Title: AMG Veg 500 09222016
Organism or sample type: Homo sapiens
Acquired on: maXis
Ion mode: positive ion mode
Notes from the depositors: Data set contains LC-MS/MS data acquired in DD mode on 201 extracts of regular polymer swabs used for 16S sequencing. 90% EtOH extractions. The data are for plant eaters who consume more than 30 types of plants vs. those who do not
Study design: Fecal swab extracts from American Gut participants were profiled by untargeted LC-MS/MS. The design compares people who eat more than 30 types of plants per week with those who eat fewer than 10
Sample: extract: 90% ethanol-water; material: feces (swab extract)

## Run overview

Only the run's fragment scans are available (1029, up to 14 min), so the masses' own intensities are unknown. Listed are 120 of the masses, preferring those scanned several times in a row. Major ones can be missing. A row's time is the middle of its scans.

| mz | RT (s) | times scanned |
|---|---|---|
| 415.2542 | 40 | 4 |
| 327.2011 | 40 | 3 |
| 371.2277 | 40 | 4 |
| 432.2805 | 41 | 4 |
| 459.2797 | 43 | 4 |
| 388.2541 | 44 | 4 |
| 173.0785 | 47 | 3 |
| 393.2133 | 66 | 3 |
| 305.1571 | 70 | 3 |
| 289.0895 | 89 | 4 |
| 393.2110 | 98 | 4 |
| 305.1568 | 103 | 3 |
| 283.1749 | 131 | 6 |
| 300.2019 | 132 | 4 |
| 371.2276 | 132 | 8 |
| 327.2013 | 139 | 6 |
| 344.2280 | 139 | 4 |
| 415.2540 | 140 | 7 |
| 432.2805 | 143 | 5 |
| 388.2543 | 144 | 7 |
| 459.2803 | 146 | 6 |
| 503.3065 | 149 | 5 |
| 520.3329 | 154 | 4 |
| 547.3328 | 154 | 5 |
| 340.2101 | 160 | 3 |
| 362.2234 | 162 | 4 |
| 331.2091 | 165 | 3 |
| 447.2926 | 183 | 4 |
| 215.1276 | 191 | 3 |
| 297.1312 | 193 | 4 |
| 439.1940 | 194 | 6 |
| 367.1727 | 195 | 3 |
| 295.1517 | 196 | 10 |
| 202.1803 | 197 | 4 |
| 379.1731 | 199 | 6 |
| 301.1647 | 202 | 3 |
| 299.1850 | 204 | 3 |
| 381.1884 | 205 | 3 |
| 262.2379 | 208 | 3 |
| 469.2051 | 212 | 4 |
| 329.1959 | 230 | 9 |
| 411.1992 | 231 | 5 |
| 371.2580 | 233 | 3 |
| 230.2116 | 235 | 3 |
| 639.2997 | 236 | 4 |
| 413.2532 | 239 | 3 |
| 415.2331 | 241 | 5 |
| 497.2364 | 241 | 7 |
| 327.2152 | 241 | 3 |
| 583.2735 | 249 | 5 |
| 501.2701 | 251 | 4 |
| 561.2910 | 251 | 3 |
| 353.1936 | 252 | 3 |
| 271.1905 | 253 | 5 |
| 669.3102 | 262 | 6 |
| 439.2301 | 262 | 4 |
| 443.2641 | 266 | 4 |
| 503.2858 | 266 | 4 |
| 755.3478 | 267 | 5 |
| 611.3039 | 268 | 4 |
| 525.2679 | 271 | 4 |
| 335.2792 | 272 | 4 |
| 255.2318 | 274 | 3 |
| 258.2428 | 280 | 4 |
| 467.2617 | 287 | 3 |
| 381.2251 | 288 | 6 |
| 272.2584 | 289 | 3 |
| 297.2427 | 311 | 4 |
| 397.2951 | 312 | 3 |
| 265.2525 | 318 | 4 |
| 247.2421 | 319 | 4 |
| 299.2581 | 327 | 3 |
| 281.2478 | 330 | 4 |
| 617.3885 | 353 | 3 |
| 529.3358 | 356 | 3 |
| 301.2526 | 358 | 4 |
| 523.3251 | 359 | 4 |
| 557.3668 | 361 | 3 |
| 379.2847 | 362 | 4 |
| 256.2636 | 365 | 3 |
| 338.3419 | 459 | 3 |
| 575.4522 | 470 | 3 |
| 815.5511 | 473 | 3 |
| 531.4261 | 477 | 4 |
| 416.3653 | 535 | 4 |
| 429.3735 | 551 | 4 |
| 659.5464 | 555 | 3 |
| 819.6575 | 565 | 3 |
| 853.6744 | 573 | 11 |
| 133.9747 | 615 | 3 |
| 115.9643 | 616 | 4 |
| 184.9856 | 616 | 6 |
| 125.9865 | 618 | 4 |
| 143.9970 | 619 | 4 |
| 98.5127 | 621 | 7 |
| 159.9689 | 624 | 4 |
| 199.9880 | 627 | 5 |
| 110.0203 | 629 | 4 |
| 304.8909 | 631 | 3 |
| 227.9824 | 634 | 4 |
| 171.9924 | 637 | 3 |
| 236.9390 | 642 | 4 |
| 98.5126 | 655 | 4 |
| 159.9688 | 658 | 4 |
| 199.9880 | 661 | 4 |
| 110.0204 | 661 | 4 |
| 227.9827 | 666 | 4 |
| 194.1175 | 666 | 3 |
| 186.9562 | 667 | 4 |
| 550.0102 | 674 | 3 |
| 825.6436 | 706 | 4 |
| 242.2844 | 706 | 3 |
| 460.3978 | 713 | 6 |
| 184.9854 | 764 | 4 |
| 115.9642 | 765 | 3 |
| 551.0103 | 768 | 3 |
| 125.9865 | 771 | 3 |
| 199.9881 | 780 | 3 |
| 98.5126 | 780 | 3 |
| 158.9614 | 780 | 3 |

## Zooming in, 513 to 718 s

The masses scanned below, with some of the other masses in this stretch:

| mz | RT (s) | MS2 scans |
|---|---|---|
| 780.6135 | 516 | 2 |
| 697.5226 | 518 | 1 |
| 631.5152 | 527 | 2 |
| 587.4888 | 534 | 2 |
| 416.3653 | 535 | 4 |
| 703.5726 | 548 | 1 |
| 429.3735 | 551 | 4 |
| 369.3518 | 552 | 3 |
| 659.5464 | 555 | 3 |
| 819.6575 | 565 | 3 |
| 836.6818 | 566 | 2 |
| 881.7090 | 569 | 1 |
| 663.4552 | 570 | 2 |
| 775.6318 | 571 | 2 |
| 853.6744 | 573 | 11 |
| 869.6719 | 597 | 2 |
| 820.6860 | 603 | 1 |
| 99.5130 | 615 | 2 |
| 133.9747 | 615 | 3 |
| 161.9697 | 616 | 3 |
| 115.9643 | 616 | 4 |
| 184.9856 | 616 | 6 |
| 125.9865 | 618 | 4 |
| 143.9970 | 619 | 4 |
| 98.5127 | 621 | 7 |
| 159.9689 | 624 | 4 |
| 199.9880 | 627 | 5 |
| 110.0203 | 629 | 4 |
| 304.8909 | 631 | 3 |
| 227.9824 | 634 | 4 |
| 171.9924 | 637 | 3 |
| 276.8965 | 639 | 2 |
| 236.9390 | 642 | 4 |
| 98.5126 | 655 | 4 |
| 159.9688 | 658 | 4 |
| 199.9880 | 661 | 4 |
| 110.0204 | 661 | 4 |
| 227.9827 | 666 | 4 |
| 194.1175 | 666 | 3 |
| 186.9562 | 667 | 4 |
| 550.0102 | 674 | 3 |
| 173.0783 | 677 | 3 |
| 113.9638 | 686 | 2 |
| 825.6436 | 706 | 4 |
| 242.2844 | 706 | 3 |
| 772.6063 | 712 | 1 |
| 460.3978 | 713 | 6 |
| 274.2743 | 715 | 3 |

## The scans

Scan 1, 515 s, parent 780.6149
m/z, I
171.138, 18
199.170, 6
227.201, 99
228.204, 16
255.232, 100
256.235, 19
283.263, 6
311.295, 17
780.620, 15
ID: Likely formula C42H82O11 ([M+NH4]+, ion C42H86NO11+).
Structure candidates for C42H82O11 [M+NH4]+, most likely first:
  CCCCCCCCCCCCCC(=O)OCCOCCOCCOCCOCCOCCOCCOCCOC(=O)CCCCCCCCCCC (in silico) 0.21
  other 0.79

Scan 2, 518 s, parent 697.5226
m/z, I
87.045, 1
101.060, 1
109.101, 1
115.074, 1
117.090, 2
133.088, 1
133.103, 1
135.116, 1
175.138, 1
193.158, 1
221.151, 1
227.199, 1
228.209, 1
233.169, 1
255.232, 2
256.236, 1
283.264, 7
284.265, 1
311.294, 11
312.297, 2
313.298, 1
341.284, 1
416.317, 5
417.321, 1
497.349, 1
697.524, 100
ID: Likely formula C38H74O9 ([M+Na]+, ion C38H74NaO9+). This ion alone may not settle the call.

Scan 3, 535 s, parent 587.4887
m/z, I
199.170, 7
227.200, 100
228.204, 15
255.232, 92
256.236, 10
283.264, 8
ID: Ion formula probably C34H67O7+.

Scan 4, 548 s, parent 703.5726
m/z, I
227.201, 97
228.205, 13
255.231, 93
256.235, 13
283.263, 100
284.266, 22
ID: [M+H]+ of C40H78O9; probably CCCCCCCCCCCCCCCC(=O)OCCOCCOCCOCCOCCOCCOC(=O)CCCCCCCCCCC or a near isomer.

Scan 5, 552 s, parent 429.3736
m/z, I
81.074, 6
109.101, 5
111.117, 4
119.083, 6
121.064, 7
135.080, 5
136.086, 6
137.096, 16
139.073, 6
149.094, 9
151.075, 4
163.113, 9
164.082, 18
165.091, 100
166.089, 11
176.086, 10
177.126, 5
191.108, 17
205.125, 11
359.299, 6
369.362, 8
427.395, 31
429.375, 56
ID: Composition C29H49O2+; not identified further.

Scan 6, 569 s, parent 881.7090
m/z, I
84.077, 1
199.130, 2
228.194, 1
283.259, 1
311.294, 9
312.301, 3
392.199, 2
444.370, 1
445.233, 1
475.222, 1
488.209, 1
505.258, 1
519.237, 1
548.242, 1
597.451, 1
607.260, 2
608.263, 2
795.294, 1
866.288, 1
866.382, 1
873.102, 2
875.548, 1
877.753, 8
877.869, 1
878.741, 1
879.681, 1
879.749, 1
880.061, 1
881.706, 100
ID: Ion formula probably C48H98NO12+. What was isolated is the M+1 isotope of that ion.

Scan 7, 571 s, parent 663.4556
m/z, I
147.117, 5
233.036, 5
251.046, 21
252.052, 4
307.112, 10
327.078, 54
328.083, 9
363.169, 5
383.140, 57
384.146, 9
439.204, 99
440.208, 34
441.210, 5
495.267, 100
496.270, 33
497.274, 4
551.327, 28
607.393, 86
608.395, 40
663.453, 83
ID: C42H63O4P, seen as [M+H]+. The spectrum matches Tris(2,4-di-tert-butylphenyl)phosphate, CC(C)(C)c1ccc(OP(=O)(Oc2ccc(C(C)(C)C)cc2C(C)(C)C)Oc2ccc(C(C)(C)C)cc2C(C)(C)C)c(C(C)(C)C)c1 (MSI level 2).

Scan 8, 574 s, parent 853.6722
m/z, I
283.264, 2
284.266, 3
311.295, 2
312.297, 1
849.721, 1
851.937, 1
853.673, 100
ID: Ion formula probably C48H94NaO10+. This ion alone may not settle the call.

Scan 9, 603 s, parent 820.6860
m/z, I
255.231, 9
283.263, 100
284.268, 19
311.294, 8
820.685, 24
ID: Ion formula probably C46H94NO10+.
Structure candidates for C46H90O10 [M+NH4]+, most likely first:
  CCCCCCCCCCCCCCCC(=O)OCCOCCOCCOCCOCCOCCOCCOC(=O)CCCCCCCCCCCCCCC 0.33
  other 0.67

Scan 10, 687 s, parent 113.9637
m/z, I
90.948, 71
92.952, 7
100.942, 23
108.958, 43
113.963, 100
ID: Reads as inorganic or metal-containing ion.

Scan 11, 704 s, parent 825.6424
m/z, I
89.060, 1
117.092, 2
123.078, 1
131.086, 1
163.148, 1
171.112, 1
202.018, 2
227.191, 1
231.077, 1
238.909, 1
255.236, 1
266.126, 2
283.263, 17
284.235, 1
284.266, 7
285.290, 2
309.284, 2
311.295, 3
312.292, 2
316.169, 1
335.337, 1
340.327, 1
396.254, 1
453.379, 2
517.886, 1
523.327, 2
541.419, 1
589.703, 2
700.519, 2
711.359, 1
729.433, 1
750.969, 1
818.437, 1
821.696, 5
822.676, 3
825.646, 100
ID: By mass alone: 163.148 C12H19+, 131.086 C10H11+, 117.092 C6H13O2+, 89.060 C4H9O2+.

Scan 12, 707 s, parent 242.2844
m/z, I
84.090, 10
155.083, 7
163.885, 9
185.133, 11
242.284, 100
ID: Composition C16H36N+; not identified further.

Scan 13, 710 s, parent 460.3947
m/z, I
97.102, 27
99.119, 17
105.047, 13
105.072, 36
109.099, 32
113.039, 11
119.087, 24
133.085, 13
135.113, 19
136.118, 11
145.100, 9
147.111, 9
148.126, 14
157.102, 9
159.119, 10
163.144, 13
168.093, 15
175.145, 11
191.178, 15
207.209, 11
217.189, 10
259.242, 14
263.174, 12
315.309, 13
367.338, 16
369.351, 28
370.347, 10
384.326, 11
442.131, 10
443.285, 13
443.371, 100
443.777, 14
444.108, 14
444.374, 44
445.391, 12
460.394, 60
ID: By mass alone: 163.144 C7H19N2O2+, 135.113 C5H15N2O2+, 113.039 C9H5+, 97.102 C7H13+.

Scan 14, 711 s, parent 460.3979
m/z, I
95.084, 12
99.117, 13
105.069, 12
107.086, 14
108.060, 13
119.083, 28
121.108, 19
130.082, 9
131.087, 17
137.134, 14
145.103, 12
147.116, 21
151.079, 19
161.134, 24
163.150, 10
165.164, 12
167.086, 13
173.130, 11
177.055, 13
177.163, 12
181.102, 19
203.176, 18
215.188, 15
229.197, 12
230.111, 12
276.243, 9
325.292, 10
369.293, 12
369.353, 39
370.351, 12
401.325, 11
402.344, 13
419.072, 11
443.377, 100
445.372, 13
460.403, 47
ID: Neutral losses: C3H9N to 401.325. By mass alone: 165.164 C12H21+, 107.086 C8H11+, 99.117 C7H15+.

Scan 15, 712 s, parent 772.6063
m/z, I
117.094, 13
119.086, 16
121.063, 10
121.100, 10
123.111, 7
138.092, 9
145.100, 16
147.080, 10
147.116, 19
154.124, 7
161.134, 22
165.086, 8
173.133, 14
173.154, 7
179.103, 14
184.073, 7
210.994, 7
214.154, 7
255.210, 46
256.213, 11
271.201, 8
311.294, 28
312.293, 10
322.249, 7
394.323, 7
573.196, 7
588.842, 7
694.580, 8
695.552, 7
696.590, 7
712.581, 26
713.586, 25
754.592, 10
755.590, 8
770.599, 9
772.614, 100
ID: By mass alone: 173.154 C10H21O2+, 173.133 C13H17+, 154.124 C9H16NO+, 138.092 C8H12NO+, 119.086 C9H11+.

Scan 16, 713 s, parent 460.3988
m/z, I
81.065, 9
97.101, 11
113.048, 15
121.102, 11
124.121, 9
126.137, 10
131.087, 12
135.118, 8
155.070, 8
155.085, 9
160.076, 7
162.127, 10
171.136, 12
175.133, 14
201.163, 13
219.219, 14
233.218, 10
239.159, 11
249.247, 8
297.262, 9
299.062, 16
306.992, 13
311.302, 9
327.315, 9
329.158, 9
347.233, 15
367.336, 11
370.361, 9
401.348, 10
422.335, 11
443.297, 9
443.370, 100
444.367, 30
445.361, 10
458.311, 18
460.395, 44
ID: By mass alone: 155.085 C12H11+, 121.102 C9H13+, 97.101 C7H13+.

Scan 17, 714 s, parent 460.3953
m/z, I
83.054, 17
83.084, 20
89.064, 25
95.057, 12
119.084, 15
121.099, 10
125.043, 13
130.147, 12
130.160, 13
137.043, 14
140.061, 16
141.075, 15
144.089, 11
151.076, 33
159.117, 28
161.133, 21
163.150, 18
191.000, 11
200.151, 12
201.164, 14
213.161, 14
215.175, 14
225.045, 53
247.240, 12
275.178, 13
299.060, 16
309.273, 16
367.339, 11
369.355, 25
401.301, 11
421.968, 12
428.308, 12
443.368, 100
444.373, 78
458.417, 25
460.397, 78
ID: Neutral losses: NH3 to 443.368. By mass alone: 161.133 C12H17+, 159.117 C12H15+, 151.076 C9H11O2+.

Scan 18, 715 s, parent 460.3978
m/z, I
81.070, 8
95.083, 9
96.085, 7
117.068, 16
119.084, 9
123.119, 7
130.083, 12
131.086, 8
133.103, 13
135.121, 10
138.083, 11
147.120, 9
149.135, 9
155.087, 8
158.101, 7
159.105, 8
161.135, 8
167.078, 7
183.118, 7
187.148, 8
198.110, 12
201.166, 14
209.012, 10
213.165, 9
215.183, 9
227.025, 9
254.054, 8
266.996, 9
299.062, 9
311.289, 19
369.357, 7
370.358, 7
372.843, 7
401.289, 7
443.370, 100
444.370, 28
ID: By mass alone: 131.086 C10H11+, 81.070 C6H9+.

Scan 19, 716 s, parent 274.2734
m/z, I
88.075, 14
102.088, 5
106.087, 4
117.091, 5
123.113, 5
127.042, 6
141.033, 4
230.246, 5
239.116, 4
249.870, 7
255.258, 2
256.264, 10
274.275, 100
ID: Neutral losses: H2O to 256.264. Tentatively Lauryldiethanolamine, CCCCCCCCCCCCN(CCO)CCO or a related isomer (C16H35NO2, [M+H]+).

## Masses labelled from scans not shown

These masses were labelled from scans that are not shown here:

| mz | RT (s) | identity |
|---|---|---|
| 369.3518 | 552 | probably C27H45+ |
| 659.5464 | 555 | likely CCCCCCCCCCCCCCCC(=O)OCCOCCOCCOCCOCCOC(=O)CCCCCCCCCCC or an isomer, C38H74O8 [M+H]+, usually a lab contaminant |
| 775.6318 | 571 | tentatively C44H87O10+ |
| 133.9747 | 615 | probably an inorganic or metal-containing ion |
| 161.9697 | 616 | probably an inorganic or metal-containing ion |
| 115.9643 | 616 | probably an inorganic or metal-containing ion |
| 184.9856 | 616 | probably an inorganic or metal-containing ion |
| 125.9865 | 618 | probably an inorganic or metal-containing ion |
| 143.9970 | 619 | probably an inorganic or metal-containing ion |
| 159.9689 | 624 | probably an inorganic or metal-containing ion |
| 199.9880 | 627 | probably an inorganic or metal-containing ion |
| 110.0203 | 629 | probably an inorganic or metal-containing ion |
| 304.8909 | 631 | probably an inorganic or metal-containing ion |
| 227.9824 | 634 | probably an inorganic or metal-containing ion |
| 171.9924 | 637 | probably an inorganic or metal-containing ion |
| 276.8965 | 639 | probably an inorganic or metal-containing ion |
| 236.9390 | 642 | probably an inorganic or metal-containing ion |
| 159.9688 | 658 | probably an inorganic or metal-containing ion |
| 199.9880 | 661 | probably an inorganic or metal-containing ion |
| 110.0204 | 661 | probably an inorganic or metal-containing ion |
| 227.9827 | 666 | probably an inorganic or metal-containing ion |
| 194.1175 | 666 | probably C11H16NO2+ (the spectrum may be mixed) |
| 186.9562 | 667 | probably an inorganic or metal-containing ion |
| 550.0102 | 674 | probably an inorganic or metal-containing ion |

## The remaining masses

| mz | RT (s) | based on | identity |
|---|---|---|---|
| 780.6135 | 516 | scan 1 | probably C42H82O11 [M+NH4]+ |
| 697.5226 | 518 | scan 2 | probably C38H74O9 [M+Na]+ |
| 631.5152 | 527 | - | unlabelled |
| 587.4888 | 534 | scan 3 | tentatively C34H67O7+ |
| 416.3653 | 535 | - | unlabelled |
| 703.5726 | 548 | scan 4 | likely CCCCCCCCCCCCCCCC(=O)OCCOCCOCCOCCOCCOCCOC(=O)CCCCCCCCCCC or an isomer, C40H78O9 [M+H]+, usually a lab contaminant |
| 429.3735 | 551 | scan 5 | C29H49O2+ |
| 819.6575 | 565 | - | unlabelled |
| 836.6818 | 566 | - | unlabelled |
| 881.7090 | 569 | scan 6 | perhaps an isotope peak of C48H98NO12+ |
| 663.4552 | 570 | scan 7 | putatively Tris(2,4-di-tert-butylphenyl)phosphate, C42H63O4P [M+H]+, usually a lab contaminant |
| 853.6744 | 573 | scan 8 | tentatively C48H94NaO10+ |
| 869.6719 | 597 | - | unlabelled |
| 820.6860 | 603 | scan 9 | tentatively C46H94NO10+ |
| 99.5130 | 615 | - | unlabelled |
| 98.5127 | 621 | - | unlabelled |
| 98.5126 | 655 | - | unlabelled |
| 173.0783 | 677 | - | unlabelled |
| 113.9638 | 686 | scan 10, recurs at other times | probably an inorganic or metal-containing ion (perhaps background, or a peak's tail) |
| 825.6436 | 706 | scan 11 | unlabelled |
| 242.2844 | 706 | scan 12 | probably C16H36N+ |
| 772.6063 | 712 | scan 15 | unlabelled |
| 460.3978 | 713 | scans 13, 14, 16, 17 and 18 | unlabelled |
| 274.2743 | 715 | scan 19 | tentatively Lauryldiethanolamine or an isomer, C16H35NO2 [M+H]+, usually a lab contaminant |